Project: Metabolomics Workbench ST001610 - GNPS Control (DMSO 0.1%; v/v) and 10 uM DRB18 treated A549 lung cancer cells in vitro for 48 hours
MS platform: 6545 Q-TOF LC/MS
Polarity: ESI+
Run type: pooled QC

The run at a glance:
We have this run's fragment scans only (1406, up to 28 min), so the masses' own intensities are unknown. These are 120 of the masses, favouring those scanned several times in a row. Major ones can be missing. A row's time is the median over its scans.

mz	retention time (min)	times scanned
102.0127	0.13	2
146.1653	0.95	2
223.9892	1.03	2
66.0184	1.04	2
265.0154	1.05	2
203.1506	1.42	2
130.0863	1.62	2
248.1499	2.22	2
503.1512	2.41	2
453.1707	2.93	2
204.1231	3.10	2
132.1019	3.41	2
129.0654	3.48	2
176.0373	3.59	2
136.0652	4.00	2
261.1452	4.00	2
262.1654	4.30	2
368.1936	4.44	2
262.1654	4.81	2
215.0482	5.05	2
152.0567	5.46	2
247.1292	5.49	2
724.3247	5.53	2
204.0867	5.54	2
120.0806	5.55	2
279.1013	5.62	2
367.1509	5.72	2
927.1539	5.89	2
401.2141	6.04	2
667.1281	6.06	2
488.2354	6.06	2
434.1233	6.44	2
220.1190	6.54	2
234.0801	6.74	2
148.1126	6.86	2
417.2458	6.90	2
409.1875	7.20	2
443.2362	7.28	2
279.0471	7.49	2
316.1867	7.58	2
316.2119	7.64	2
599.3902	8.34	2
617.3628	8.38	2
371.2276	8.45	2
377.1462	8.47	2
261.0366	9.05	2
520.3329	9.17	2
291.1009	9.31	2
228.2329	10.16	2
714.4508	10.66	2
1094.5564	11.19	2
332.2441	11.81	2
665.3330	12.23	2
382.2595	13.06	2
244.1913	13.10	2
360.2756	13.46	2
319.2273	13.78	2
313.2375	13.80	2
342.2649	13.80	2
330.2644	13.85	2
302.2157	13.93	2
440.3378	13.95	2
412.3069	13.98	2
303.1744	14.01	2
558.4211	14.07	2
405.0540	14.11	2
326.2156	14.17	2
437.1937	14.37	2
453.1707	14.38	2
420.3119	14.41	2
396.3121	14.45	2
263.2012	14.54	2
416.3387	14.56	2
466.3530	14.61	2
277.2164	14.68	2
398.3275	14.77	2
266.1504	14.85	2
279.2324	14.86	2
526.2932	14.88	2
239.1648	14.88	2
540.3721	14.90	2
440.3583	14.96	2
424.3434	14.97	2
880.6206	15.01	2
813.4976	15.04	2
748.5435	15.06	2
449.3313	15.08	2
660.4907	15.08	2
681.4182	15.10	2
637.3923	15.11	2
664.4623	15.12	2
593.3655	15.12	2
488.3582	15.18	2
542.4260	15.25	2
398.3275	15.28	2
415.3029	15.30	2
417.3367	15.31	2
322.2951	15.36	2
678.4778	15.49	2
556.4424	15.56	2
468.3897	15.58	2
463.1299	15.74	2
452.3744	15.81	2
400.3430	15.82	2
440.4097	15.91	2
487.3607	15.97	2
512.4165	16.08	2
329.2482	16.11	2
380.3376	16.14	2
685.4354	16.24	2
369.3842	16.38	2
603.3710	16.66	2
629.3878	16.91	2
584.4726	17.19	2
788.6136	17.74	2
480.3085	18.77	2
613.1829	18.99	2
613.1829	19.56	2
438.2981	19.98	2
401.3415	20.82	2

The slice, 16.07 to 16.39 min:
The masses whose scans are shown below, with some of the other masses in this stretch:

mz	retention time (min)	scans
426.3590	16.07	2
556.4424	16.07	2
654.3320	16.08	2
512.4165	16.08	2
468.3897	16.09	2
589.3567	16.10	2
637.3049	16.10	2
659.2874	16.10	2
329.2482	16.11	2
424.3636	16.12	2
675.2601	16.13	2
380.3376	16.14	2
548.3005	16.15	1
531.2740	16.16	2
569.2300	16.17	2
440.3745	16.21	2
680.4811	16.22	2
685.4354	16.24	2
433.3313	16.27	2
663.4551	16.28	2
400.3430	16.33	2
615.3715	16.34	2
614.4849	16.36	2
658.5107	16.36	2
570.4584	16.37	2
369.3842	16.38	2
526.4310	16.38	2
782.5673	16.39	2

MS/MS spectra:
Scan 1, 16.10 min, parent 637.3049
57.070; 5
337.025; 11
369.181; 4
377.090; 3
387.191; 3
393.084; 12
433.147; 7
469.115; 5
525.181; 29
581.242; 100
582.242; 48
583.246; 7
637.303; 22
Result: Ion formula probably C33H51O8P2+.
Candidates for C33H50O8P2 [M+H]+, with the chance of each:
CC(C)(C)c1ccc(OP2(=O)OCC3(CO2)COP(=O)(Oc2ccc(C(C)(C)C)cc2C(C)(C)C)OC3)c(C(C)(C)C)c1 (0.47)
something else (0.53)
Peak assignments:
57.070: C4H9+
369.181: C19H30O5P+
469.115: C21H27O8P2+ (C12H24 lost)
525.181: C25H35O8P2+ (C8H16 lost)
581.242: C29H43O8P2+ (C4H8 lost)
637.303: C33H51O8P2+ precursor

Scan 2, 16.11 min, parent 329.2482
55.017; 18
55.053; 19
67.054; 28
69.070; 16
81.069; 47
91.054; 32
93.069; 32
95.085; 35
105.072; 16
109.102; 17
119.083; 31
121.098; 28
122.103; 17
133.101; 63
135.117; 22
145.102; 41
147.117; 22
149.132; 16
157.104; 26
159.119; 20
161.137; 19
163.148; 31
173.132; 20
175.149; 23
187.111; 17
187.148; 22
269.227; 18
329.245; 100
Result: Ion formula C22H33O2+; adduct and structure open.
Peak assignments:
55.053: C4H7+
67.054: C5H7+
69.070: C5H9+
81.069: C6H9+
91.054: C7H7+
93.069: C7H9+
95.085: C7H11+
109.102: C8H13+
133.101: C10H13+ (C12H20O2 lost)
135.117: C10H15+ (C12H18O2 lost)
145.102: C11H13+ (C11H20O2 lost)
147.117: C11H15+ (C11H18O2 lost)
149.132: C11H17+ (C11H16O2 lost)
163.148: C12H19+ (C10H14O2 lost)
173.132: C13H17+ (C9H16O2 lost)
187.111: C13H15O+ (C9H18O lost)
187.148: C14H19+ (C8H14O2 lost)
269.227: C20H29+ (C2H4O2 lost)
329.245: C22H33O2+ precursor

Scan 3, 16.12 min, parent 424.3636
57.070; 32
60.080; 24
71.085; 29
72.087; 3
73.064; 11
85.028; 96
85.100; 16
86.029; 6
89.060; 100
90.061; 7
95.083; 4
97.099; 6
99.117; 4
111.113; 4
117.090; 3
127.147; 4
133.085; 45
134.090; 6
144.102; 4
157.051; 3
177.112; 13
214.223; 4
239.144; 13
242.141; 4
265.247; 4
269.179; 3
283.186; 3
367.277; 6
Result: Ion formula C22H50NO6+; adduct and structure open. Class: Organooxygen compounds.
Peak assignments:
57.070: C4H9+
71.085: C5H11+
73.064: C4H9O+
85.028: C4H5O2+
85.100: C6H13+

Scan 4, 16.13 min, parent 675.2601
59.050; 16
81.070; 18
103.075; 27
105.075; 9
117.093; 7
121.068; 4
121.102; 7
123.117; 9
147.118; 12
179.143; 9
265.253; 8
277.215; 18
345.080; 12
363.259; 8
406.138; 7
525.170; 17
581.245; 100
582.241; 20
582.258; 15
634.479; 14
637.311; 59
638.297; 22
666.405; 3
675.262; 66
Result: Small ions: 123.117 C9H15+, 81.070 C6H9+, 59.050 C3H7O+. No formula scored well. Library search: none.

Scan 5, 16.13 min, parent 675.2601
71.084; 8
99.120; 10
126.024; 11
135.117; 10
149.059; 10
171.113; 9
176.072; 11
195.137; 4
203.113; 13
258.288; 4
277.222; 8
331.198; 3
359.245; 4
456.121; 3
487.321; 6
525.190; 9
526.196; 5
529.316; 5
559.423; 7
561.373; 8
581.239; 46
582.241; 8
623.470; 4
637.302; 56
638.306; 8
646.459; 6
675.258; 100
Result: Small ions: 171.113 C8H15N2O2+, 135.117 C10H15+. No formula scored well. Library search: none.

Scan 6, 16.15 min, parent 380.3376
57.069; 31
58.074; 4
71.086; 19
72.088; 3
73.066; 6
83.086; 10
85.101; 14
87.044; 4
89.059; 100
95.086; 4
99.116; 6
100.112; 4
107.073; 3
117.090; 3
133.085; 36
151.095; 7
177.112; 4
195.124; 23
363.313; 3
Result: Tentatively 3,6,9,12-Tetraoxatetracosan-1-ol, CCCCCCCCCCCCOCCOCCOCCOCCO or a related isomer (C20H42O5, [M+NH4]+). Class: Organooxygen compounds.
Peak assignments:
57.069: C4H9+
71.086: C5H11+
83.086: C6H11+
85.101: C6H13+
99.116: C7H15+
151.095: C6H15O4+

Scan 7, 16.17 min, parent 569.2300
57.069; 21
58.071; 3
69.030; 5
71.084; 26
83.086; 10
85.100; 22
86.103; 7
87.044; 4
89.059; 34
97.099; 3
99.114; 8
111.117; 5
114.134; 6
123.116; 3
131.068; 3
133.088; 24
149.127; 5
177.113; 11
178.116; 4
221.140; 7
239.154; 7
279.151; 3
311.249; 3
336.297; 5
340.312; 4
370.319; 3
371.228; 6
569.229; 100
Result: Small ions: 123.116 C9H15+, 111.117 C8H15+, 87.044 C4H7O2+, 85.100 C6H13+, 83.086 C6H11+. No formula scored well. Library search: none.

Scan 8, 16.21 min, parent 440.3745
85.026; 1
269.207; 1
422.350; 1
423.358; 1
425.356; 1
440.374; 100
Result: Ion formula probably C26H50NO4+. This scan alone may not settle the call.

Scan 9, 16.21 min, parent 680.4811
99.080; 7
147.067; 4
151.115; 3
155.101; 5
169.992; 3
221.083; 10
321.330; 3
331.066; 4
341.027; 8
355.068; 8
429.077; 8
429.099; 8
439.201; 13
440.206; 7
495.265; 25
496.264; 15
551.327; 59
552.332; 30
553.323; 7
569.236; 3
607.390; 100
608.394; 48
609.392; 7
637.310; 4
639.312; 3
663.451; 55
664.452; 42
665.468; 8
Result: Ion formula probably C42H67NO4P+. Class: Organic phosphoric acids and derivatives.
Candidates for C42H63O4P [M+NH4]+, with the chance of each:
Tris(2,4-di-tert-butylphenyl)phosphate, CC(C)(C)c1ccc(OP(=O)(Oc2ccc(C(C)(C)C)cc2C(C)(C)C)Oc2ccc(C(C)(C)C)cc2C(C)(C)C)c(C(C)(C)C)c1 (0.45)
something else (0.55)
Peak assignments:
99.080: C6H11O+
221.083: C15H11NO+•
439.201: C26H32O4P+
495.265: C30H40O4P+ (C12H27N lost)
551.327: C34H48O4P+ (C8H19N lost)
607.390: C38H56O4P+ (C4H11N lost)
663.451: C42H64O4P+ (NH3 lost)

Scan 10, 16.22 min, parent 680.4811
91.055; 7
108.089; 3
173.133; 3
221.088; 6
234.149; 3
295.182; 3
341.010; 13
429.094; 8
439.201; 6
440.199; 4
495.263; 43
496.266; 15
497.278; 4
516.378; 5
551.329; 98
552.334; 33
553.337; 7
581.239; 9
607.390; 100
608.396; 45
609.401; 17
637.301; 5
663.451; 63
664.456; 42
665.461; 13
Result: Likely Tris(2,4-di-tert-butylphenyl)phosphate, CC(C)(C)c1ccc(OP(=O)(Oc2ccc(C(C)(C)C)cc2C(C)(C)C)Oc2ccc(C(C)(C)C)cc2C(C)(C)C)c(C(C)(C)C)c1 or a close isomer (C42H63O4P, [M+NH4]+). Class: Organic phosphoric acids and derivatives.
Candidates for C42H63O4P [M+NH4]+, with the chance of each:
Tris(2,4-di-tert-butylphenyl)phosphate, CC(C)(C)c1ccc(OP(=O)(Oc2ccc(C(C)(C)C)cc2C(C)(C)C)Oc2ccc(C(C)(C)C)cc2C(C)(C)C)c(C(C)(C)C)c1 (0.39)
something else (0.61)
Peak assignments:
91.055: C7H7+
551.329: C34H48O4P+ (C8H19N lost)
607.390: C38H56O4P+ (C4H11N lost)
663.451: C42H64O4P+ (NH3 lost)

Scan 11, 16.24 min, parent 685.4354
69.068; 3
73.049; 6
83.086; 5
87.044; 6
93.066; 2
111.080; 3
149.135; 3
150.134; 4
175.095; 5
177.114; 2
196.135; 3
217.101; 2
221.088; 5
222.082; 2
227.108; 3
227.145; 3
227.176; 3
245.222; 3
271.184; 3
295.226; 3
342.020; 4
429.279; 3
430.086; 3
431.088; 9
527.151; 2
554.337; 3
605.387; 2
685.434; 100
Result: Ion formula probably C42H63NaO4P+. This ion alone may not settle the call.

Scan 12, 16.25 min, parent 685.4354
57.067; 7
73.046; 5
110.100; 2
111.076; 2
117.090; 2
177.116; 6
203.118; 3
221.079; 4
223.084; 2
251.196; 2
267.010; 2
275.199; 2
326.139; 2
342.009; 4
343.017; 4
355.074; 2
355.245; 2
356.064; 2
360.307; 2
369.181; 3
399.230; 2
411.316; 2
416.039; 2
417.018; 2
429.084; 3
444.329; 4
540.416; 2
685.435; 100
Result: Ion formula probably C42H63NaO4P+. This ion alone may not settle the call.

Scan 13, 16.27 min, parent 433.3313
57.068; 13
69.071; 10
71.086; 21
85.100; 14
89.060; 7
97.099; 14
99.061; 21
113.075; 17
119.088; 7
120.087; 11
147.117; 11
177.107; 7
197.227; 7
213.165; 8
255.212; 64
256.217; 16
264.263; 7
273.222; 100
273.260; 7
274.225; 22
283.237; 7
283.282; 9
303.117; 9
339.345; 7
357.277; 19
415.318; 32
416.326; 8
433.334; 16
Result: Ion formula probably C27H45O4+.

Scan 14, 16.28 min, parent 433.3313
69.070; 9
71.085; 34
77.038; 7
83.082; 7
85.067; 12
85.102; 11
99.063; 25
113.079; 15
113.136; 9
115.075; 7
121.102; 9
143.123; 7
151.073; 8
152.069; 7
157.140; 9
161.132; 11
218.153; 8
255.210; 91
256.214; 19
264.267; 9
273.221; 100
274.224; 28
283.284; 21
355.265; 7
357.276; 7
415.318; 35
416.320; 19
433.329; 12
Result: Likely formula C27H44O4 ([M+H]+, ion C27H45O4+).
Candidates for C27H44O4 [M+H]+, with the chance of each:
CC1COC(C2(O)OC3CC4C5CCC6CC(O)CCC6(C)C5CCC4(C)C3C2C)C1 (0.15)
Barbourgenin, CC1C2C(CC3C4CCC5CC(O)CCC5(C)C4CCC32C)OC12CCC(CO)CO2 (0.06)
CC1COC2(OC3CC4C5CCC6CC(O)CCC6(C)C5CCC4(C)C3C2C)C(O)C1 (0.06)
CC1COC2(OC3CC4C5CCC6CC(O)CCC6(C)C5CCC4(C)C3C2C)C1CO (0.05)
something else (0.68)
Peak assignments:
69.070: C5H9+
71.085: C5H11+
77.038: C6H5+
115.075: C6H11O2+
121.102: C9H13+
161.132: C12H17+
255.210: C19H27+ (C8H18O4 lost)
273.221: C19H29O+ (C8H16O3 lost)
433.329: C27H45O4+ precursor

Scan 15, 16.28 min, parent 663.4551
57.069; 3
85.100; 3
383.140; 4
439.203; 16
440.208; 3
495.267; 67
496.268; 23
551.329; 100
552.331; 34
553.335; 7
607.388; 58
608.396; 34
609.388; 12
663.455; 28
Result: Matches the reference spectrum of Tris(2,4-di-tert-butylphenyl)phosphate. Formula C42H63O4P, ion [M+H]+, structure CC(C)(C)c1ccc(OP(=O)(Oc2ccc(C(C)(C)C)cc2C(C)(C)C)Oc2ccc(C(C)(C)C)cc2C(C)(C)C)c(C(C)(C)C)c1. (Organic phosphoric acids and derivatives).
Peak assignments:
383.140: C22H24O4P+
439.203: C26H32O4P+
495.267: C30H40O4P+ (C12H24 lost)
551.329: C34H48O4P+ (C8H16 lost)
607.388: C38H56O4P+ (C4H8 lost)
608.396: C38H57O4P+•
663.455: C42H64O4P+ precursor

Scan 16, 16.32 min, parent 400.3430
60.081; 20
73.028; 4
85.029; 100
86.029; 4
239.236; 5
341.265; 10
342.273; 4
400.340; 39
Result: Ion formula C23H46NO4+; adduct and structure open. Class: Fatty Acyls.
Peak assignments:
60.081: C3H10N+
73.028: C3H5O2+
85.029: C4H5O2+
239.236: C16H31O+ (C7H15NO3 lost)
400.340: C23H46NO4+ precursor

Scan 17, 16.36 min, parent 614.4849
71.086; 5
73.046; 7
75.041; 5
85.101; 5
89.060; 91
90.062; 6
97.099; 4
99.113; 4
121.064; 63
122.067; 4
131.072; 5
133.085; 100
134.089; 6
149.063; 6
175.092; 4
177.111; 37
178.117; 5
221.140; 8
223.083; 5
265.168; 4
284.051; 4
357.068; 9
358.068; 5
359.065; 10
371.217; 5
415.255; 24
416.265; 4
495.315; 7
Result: Tentatively CCCCCCCCCCCCCOCCOCCOCCOCCOCCOCCOCCOCCOCCO or a related isomer (C31H64O10, [M+NH4]+). Class: Organooxygen compounds.
Candidates for C31H64O10 [M+NH4]+, with the chance of each:
CCCCCCCCCCCCCOCCOCCOCCOCCOCCOCCOCCOCCOCCO (0.22)
something else (0.78)
Peak assignments:
71.086: C5H11+
85.101: C6H13+
89.060: C4H9O2+
121.064: C8H9O+
133.085: C6H13O3+
177.111: C8H17O4+
415.255: C18H39O10+ (C13H29N lost)

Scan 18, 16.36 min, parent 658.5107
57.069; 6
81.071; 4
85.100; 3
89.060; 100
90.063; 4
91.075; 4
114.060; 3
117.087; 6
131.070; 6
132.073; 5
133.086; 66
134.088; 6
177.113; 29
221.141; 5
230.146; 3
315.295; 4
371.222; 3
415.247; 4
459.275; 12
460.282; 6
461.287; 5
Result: Likely formula C33H68O11 ([M+NH4]+, ion C33H72NO11+). Class: Organooxygen compounds.
Candidates for C33H68O11 [M+NH4]+, with the chance of each:
CCCCCCCCCCCC(C)OCCOCCOCCOCCOCCOCCOCCOCCOCCOCCO (0.18)
C13-Alcohol-10-ethoxylate, CCCCCCCCCCCCCOCCOCCOCCOCCOCCOCCOCCOCCOCCOCCO (0.11)
something else (0.71)
Peak assignments:
57.069: C4H9+
81.071: C6H9+
89.060: C4H9O2+
131.070: C6H11O3+
133.086: C6H13O3+
177.113: C8H17O4+

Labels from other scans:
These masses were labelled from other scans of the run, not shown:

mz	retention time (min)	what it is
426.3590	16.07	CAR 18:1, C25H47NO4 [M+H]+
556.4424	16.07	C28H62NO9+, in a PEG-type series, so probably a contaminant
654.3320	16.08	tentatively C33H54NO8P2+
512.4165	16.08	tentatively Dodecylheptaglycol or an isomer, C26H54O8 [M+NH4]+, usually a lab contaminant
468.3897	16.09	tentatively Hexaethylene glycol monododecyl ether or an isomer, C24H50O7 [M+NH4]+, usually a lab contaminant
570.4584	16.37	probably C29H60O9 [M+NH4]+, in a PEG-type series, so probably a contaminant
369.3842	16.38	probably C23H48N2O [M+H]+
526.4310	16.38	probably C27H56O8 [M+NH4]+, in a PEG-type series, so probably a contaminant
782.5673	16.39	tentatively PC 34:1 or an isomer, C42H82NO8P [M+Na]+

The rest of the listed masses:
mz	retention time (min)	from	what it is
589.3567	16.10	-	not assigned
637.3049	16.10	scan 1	tentatively C33H51O8P2+
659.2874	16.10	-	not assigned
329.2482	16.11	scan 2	C22H33O2+
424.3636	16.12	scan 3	C22H50NO6+, in a PEG-type series, so probably a contaminant
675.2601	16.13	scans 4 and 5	not assigned
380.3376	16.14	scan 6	tentatively 3,6,9,12-Tetraoxatetracosan-1-ol or an isomer, C20H42O5 [M+NH4]+, usually a lab contaminant
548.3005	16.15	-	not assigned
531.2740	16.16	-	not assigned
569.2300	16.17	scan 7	not assigned
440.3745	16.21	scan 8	tentatively C26H50NO4+
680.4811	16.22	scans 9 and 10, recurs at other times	likely Tris(2,4-di-tert-butylphenyl)phosphate or an isomer, C42H63O4P [M+NH4]+, usually a lab contaminant (perhaps background, or a peak's tail)
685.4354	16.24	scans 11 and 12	tentatively C42H63NaO4P+
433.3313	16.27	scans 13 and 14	probably C27H44O4 [M+H]+
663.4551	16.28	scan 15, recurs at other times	putatively Tris(2,4-di-tert-butylphenyl)phosphate, C42H63O4P [M+H]+, usually a lab contaminant (perhaps background, or a peak's tail)
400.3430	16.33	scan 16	C23H46NO4+
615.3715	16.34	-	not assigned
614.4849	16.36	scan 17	tentatively CCCCCCCCCCCCCOCCOCCOCCOCCOCCOCCOCCOCCOCCO or an isomer, C31H64O10 [M+NH4]+, usually a lab contaminant
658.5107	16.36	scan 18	probably C33H68O11 [M+NH4]+